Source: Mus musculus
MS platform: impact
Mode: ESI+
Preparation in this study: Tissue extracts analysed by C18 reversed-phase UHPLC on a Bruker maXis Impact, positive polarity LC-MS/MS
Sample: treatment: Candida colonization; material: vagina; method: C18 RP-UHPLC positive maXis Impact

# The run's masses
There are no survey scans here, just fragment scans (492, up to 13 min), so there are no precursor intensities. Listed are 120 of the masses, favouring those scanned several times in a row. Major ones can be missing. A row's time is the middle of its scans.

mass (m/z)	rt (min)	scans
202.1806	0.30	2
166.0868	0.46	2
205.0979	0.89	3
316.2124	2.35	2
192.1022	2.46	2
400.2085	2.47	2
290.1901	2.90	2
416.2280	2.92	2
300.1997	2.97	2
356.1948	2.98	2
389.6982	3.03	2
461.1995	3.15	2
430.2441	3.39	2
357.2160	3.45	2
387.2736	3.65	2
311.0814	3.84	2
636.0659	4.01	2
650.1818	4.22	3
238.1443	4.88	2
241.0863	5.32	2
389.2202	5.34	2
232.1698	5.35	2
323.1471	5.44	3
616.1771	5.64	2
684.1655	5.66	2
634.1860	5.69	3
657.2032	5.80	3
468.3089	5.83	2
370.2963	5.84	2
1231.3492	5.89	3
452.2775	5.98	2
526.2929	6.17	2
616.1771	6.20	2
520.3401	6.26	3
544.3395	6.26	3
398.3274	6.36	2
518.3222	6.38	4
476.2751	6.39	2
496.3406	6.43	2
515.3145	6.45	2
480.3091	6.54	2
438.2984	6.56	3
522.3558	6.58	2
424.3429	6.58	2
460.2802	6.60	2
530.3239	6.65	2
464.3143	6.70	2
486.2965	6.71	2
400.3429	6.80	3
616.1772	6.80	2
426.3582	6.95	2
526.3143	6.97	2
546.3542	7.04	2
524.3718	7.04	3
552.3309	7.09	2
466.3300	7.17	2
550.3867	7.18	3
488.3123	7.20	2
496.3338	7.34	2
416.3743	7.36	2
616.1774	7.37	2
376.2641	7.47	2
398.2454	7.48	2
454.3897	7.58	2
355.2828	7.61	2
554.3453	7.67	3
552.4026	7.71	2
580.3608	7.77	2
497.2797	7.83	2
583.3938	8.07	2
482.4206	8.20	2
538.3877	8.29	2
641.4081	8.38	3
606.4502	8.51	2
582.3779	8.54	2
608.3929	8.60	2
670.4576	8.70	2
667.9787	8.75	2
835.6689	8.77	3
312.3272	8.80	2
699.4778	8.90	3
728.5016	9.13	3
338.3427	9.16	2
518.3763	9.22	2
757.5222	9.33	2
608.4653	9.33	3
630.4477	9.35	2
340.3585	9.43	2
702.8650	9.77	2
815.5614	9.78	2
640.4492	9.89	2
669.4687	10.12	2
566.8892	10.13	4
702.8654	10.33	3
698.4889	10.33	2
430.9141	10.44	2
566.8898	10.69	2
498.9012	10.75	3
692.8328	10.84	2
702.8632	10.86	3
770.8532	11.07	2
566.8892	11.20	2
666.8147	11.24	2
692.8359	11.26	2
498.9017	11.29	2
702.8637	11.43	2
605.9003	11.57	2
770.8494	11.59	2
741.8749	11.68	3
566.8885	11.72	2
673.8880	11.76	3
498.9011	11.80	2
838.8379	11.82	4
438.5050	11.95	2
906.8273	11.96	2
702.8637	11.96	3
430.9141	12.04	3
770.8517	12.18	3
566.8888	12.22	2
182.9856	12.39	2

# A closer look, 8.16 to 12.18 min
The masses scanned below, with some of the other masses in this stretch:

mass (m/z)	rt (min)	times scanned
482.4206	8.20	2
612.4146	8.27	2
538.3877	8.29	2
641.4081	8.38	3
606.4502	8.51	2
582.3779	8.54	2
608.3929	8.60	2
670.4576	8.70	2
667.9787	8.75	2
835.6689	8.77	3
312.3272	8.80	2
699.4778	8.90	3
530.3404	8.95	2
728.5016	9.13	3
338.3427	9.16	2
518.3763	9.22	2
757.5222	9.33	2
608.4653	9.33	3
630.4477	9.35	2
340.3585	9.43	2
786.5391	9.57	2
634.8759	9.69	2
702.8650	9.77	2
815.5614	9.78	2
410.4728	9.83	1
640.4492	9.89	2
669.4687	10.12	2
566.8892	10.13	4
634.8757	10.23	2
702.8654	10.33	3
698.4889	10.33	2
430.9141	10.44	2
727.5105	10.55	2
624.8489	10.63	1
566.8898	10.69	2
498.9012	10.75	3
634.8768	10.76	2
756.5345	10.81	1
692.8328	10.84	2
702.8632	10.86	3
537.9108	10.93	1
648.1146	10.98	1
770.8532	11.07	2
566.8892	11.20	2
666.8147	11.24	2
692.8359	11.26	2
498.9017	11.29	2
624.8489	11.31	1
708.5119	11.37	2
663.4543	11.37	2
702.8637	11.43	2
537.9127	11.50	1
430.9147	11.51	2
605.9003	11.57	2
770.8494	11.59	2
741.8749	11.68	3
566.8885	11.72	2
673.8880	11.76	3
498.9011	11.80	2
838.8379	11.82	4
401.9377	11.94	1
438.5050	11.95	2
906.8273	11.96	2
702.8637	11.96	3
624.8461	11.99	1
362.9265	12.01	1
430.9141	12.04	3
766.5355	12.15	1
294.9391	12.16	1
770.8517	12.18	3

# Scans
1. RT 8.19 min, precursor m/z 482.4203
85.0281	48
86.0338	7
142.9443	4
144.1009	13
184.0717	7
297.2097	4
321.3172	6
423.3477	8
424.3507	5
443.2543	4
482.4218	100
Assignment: [M+H]+ of CAR 22:1, C29H55NO4 (rule-based lipid annotation).
Assigned peaks:
  85.0281 = C4H5O2+
  321.3172 = C22H41O+
  423.3477 = C26H47O4+
  482.4218 = C29H56NO4+ precursor

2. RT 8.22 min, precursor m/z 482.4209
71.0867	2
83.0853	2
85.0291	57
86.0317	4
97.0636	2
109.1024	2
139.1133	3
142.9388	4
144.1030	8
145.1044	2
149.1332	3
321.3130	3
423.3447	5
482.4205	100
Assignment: Composition C29H56NO4+; not identified further. Class: Fatty Acyls. A better scan would help confirm this.
Assigned peaks:
  85.0291 = C4H5O2+
  109.1024 = C8H13+
  144.1030 = C7H14NO2+
  149.1332 = C11H17+
  482.4205 = C29H56NO4+ precursor

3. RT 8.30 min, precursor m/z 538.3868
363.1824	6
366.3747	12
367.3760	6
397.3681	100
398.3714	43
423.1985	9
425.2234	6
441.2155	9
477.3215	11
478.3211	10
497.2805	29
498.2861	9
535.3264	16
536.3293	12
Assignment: Level 3: LPE 22:0 | C27H56NO7P | [M+H]+.
Assigned peaks:
  366.3747 = C24H48NO+
  397.3681 = C25H49O3+

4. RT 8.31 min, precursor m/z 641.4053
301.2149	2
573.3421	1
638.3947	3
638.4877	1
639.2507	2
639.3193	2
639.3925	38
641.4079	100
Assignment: Candidate ion formulas, none certain: C38H57O8+ 0.27.

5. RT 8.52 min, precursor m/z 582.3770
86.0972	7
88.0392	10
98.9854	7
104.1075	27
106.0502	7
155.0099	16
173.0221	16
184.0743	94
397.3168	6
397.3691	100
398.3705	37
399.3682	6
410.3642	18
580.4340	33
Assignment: Tentatively the lipid LPS 22:0 (C28H56NO9P, [M+H]+).
Assigned peaks:
  86.0972 = C5H12N+
  88.0392 = C3H6NO2+
  98.9854 = H4O4P+
  104.1075 = C5H14NO+
  106.0502 = C3H8NO3+
  155.0099 = C3H8O5P+
  173.0221 = C3H10O6P+
  184.0743 = C5H15NO4P+
  397.3691 = C25H49O3+
  410.3642 = C25H48NO3+

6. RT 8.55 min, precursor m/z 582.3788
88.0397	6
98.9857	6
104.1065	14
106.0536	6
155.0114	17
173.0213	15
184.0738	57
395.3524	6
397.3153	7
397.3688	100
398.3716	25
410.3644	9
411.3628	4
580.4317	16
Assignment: Tentatively the lipid LPS 22:0 (C28H56NO9P, [M+H]+).
Assigned peaks:
  88.0397 = C3H6NO2+
  104.1065 = C5H14NO+
  155.0114 = C3H8O5P+
  173.0213 = C3H10O6P+
  184.0738 = C5H15NO4P+
  395.3524 = C25H47O3+
  397.3688 = C25H49O3+
  410.3644 = C25H48NO3+

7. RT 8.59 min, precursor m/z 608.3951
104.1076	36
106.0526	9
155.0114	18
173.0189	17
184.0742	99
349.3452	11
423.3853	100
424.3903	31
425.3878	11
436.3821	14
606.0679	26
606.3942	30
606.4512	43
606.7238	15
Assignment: Tentatively the lipid LPS 24:1 (C30H58NO9P, [M+H]+).
Assigned peaks:
  104.1076 = C5H14NO+
  155.0114 = C3H8O5P+
  184.0742 = C5H15NO4P+
  423.3853 = C27H51O3+

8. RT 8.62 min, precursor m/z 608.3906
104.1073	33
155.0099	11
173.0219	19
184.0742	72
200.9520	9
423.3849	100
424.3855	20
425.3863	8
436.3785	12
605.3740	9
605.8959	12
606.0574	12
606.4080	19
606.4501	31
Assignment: Tentatively the lipid LPS 24:1 (C30H58NO9P, [M+H]+).
Assigned peaks:
  104.1073 = C5H14NO+
  155.0099 = C3H8O5P+
  173.0219 = C3H10O6P+
  184.0742 = C5H15NO4P+
  423.3849 = C27H51O3+
  436.3785 = C27H50NO3+

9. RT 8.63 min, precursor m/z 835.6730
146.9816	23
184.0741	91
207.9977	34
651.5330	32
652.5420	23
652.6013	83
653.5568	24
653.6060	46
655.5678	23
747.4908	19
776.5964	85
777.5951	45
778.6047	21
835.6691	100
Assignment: Tentatively the lipid SM 44:5;O2 (C49H91N2O6P, [M+H]+). A better scan would help confirm this.
Assigned peaks:
  184.0741 = C5H15NO4P+
  652.5420 = C39H75NO4P+
  653.5568 = C46H71NO+•
  653.6060 = C48H77+
  776.5964 = C46H83NO6P+
  777.5951 = C45H82N2O6P+
  835.6691 = C49H92N2O6P+ precursor

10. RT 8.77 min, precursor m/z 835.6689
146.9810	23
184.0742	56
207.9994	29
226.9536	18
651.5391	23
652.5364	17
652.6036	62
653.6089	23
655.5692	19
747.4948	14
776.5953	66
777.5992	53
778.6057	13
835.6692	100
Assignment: Ion C47H93N2NaO6P+, likely [M+Na]+ of C47H93N2O6P; structure open. Class: Sphingolipids.
Assigned peaks:
  207.9994 = C3H8NNaO6P+
  651.5391 = C39H74NO4P+•
  776.5953 = C44H84NNaO6P+
  835.6692 = C47H93N2NaO6P+ precursor

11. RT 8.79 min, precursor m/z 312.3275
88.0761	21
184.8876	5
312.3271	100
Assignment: Composition C20H42NO+; not identified further.
Assigned peaks:
  88.0761 = C4H10NO+
  312.3271 = C20H42NO+ precursor

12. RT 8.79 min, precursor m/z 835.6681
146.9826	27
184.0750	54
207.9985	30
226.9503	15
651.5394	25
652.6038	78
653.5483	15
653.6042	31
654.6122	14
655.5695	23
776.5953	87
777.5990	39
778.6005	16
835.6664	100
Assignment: Ion C47H93N2NaO6P+, likely [M+Na]+ of C47H93N2O6P; structure open. Class: Sphingolipids.
Assigned peaks:
  146.9826 = C2H5NaO4P+
  207.9985 = C3H8NNaO6P+
  776.5953 = C44H84NNaO6P+
  835.6664 = C47H93N2NaO6P+ precursor

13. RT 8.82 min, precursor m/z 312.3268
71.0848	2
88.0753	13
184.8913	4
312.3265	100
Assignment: Ion C20H42NO+, likely [M+H]+ of C20H41NO; structure open.
Chance of each structure for C20H41NO [M+H]+:
  4-hexadecylmorpholine, CCCCCCCCCCCCCCCCN1CCOCC1 0.36
  Icosanamide, CCCCCCCCCCCCCCCCCCCC(N)=O 0.04
  other 0.60
Assigned peaks:
  71.0848 = C5H11+
  88.0753 = C4H10NO+
  312.3265 = C20H42NO+ precursor

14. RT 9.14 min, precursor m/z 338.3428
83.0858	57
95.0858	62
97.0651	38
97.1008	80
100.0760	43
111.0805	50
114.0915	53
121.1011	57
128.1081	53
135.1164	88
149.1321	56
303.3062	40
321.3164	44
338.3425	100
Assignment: Ion C22H44NO+, likely [M+H]+ of C22H43NO; structure open. Class: Fatty Acyls.
Assigned peaks:
  83.0858 = C6H11+
  95.0858 = C7H11+
  97.0651 = C6H9O+
  97.1008 = C7H13+
  100.0760 = C5H10NO+
  111.0805 = C7H11O+
  114.0915 = C6H12NO+
  121.1011 = C9H13+
  128.1081 = C7H14NO+
  135.1164 = C10H15+
  149.1321 = C11H17+
  303.3062 = C22H39+
  321.3164 = C22H41O+
  338.3425 = C22H44NO+ precursor

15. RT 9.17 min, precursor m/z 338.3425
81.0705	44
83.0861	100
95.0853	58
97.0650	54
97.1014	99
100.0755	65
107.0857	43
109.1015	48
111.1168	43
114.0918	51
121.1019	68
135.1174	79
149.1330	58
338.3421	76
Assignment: Ion C22H44NO+, likely [M+H]+ of C22H43NO; structure open. Class: Fatty Acyls.
Assigned peaks:
  81.0705 = C6H9+
  83.0861 = C6H11+
  95.0853 = C7H11+
  97.0650 = C6H9O+
  97.1014 = C7H13+
  100.0755 = C5H10NO+
  107.0857 = C8H11+
  109.1015 = C8H13+
  111.1168 = C8H15+
  114.0918 = C6H12NO+
  121.1019 = C9H13+
  135.1174 = C10H15+
  149.1330 = C11H17+
  338.3421 = C22H44NO+ precursor

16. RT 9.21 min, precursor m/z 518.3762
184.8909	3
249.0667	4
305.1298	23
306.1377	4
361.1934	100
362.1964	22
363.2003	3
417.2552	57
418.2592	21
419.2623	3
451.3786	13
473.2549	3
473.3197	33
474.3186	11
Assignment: Neutral losses: C2H7N to 473.3197. Candidate ion formulas, none certain: C31H53NO3P+ 0.11.

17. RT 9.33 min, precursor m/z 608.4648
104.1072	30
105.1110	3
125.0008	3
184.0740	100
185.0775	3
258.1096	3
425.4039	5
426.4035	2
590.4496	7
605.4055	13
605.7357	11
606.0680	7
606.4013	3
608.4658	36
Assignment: Level 3: LPC 24:0 | C32H66NO7P | [M+H]+. The spectrum gives chain length, not branching or attachment site.
Assigned peaks:
  104.1072 = C5H14NO+
  184.0740 = C5H15NO4P+
  608.4658 = C32H67NO7P+ precursor

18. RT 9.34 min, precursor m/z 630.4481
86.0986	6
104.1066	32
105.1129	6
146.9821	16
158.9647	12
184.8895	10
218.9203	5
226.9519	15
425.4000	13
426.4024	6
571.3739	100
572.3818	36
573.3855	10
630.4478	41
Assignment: Elutes with scan 17, and the two masses fit one molecule, C32H66NO7P, as [M+H]+ there and [M+Na]+ here. Probably LPC 24:0, C32H66NO7P, as [M+Na]+.
Assigned peaks:
  104.1066 = C5H14NO+
  146.9821 = C2H5NaO4P+
  425.4000 = C27H53O3+
  571.3739 = C29H57NaO7P+
  630.4478 = C32H66NNaO7P+ precursor

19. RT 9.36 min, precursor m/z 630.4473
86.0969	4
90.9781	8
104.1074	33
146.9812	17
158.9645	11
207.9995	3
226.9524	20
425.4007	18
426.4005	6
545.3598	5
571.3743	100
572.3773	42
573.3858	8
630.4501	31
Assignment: Comes out with scan 17, and the two masses fit one molecule, C32H66NO7P, as [M+H]+ there and [M+Na]+ here. Probably LPC 24:0, C32H66NO7P, as [M+Na]+.
Assigned peaks:
  104.1074 = C5H14NO+
  146.9812 = C2H5NaO4P+
  425.4007 = C27H53O3+
  545.3598 = C27H55NaO7P+
  571.3743 = C29H57NaO7P+
  630.4501 = C32H66NNaO7P+ precursor

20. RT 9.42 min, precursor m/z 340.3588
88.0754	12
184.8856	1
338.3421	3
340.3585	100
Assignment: Composition C22H46NO+; not identified further. A better scan would help confirm this.
Chance of each structure for C22H45NO [M+H]+:
  Docosanamide, CCCCCCCCCCCCCCCCCCCCCC(N)=O 0.10
  4-octadecylmorpholine, CCCCCCCCCCCCCCCCCCN1CCOCC1 0.03
  other 0.87
Assigned peaks:
  88.0754 = C4H10NO+
  340.3585 = C22H46NO+ precursor

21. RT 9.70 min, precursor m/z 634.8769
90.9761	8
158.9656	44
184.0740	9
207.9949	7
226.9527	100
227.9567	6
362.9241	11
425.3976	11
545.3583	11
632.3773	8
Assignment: Likely salt cluster ion.

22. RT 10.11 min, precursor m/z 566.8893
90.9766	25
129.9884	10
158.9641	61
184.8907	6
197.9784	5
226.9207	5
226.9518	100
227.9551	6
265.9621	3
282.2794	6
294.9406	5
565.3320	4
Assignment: Likely salt cluster ion.

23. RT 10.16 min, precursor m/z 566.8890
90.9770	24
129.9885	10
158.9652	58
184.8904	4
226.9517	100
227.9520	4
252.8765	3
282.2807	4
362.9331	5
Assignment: Likely salt cluster ion.

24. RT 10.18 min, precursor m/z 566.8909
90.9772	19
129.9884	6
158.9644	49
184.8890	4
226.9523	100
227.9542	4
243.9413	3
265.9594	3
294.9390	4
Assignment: Likely salt cluster ion.

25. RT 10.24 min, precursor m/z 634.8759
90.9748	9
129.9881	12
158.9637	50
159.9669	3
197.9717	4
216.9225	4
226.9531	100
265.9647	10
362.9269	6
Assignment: Likely salt cluster ion.

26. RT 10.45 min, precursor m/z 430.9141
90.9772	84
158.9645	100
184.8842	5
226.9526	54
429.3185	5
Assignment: Likely salt cluster ion.

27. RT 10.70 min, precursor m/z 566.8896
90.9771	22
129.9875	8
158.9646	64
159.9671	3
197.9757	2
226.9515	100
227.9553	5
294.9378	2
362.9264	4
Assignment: Likely salt cluster ion.

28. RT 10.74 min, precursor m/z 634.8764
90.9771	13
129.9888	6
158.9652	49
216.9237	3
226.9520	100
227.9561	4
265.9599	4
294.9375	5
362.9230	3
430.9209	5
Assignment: Likely salt cluster ion.

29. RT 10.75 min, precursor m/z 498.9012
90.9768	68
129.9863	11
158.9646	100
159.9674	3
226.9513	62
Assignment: Likely salt cluster ion.

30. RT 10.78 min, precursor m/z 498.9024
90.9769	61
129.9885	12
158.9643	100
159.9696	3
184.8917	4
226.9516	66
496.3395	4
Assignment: Likely salt cluster ion.

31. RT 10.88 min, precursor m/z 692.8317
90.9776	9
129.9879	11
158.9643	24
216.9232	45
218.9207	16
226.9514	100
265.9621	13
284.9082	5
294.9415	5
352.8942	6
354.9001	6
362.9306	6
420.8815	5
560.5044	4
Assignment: Likely inorganic or metal-containing ion.

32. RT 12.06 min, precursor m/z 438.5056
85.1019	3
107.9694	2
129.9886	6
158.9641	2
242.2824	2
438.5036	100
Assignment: Best ion formula, uncertain: C30H64N+. A better scan would help confirm this.

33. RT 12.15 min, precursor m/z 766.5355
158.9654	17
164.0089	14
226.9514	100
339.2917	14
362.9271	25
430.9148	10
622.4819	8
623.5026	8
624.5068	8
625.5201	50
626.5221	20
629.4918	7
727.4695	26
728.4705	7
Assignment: Lipid: PE 38:5 (C43H76NO8P, [M+H]+).
Assigned peaks:
  339.2917 = C24H37N+•
  622.4819 = C33H69NO7P+
  625.5201 = C41H69O4+
  629.4918 = C36H70O6P+

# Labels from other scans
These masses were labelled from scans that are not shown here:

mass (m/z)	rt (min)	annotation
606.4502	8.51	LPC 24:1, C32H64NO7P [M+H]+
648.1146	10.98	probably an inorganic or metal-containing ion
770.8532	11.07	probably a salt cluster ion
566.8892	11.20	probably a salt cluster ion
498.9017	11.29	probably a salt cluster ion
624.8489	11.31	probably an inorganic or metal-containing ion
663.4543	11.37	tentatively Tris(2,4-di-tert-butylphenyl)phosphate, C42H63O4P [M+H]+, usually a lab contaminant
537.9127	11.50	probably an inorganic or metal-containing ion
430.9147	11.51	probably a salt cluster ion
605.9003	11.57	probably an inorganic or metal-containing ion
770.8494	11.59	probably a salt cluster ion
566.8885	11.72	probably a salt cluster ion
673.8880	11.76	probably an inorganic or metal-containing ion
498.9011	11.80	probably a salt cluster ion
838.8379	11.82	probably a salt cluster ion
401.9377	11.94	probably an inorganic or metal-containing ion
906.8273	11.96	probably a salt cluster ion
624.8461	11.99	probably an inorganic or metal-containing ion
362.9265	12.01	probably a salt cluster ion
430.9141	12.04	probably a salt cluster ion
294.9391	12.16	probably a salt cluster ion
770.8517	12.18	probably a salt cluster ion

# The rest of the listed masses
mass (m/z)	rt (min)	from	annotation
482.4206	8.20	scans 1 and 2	CAR 22:1, C29H55NO4 [M+H]+
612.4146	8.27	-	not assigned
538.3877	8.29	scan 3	LPE 22:0, C27H56NO7P [M+H]+
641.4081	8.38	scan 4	not assigned
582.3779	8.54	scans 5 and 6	tentatively LPS 22:0, C28H56NO9P [M+H]+
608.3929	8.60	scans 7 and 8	tentatively LPS 24:1, C30H58NO9P [M+H]+
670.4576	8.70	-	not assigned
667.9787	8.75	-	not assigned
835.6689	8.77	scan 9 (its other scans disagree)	tentatively SM 44:5;O2, C49H91N2O6P [M+H]+
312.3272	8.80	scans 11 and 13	probably C20H41NO [M+H]+
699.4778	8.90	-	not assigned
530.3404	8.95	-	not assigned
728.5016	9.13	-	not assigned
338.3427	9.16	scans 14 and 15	probably C22H43NO [M+H]+
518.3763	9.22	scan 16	not assigned
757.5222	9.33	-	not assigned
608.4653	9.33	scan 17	LPC 24:0, C32H66NO7P [M+H]+
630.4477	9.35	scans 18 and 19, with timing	probably [M+Na]+ of the molecule that gives 608.4653 (LPC 24:0)
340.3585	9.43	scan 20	probably C22H46NO+
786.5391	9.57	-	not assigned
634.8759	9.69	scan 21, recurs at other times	probably a salt cluster ion (perhaps background, or a peak's tail)
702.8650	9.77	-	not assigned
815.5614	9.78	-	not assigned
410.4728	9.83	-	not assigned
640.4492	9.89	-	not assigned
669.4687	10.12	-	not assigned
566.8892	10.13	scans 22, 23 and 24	probably a salt cluster ion
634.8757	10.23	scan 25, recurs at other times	probably a salt cluster ion (perhaps background, or a peak's tail)
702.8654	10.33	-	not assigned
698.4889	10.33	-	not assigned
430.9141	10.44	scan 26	probably a salt cluster ion
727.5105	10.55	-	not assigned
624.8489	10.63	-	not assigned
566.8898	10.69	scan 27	probably a salt cluster ion
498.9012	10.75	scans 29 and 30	probably a salt cluster ion
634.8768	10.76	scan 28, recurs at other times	probably a salt cluster ion (perhaps background, or a peak's tail)
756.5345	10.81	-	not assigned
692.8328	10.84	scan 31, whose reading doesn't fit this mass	not assigned
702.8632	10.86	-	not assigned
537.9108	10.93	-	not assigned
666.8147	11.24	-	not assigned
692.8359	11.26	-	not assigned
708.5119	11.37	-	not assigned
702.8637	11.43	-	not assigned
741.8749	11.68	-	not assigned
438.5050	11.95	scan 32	tentatively C30H64N+
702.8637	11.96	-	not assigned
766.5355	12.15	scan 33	PE 38:5, C43H76NO8P [M+H]+

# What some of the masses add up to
- At 9.33 min, 2 masses probably come from one molecule, LPC 24:0 (C32H66NO7P): 608.4653 [M+H]+ and 630.4477 [M+Na]+.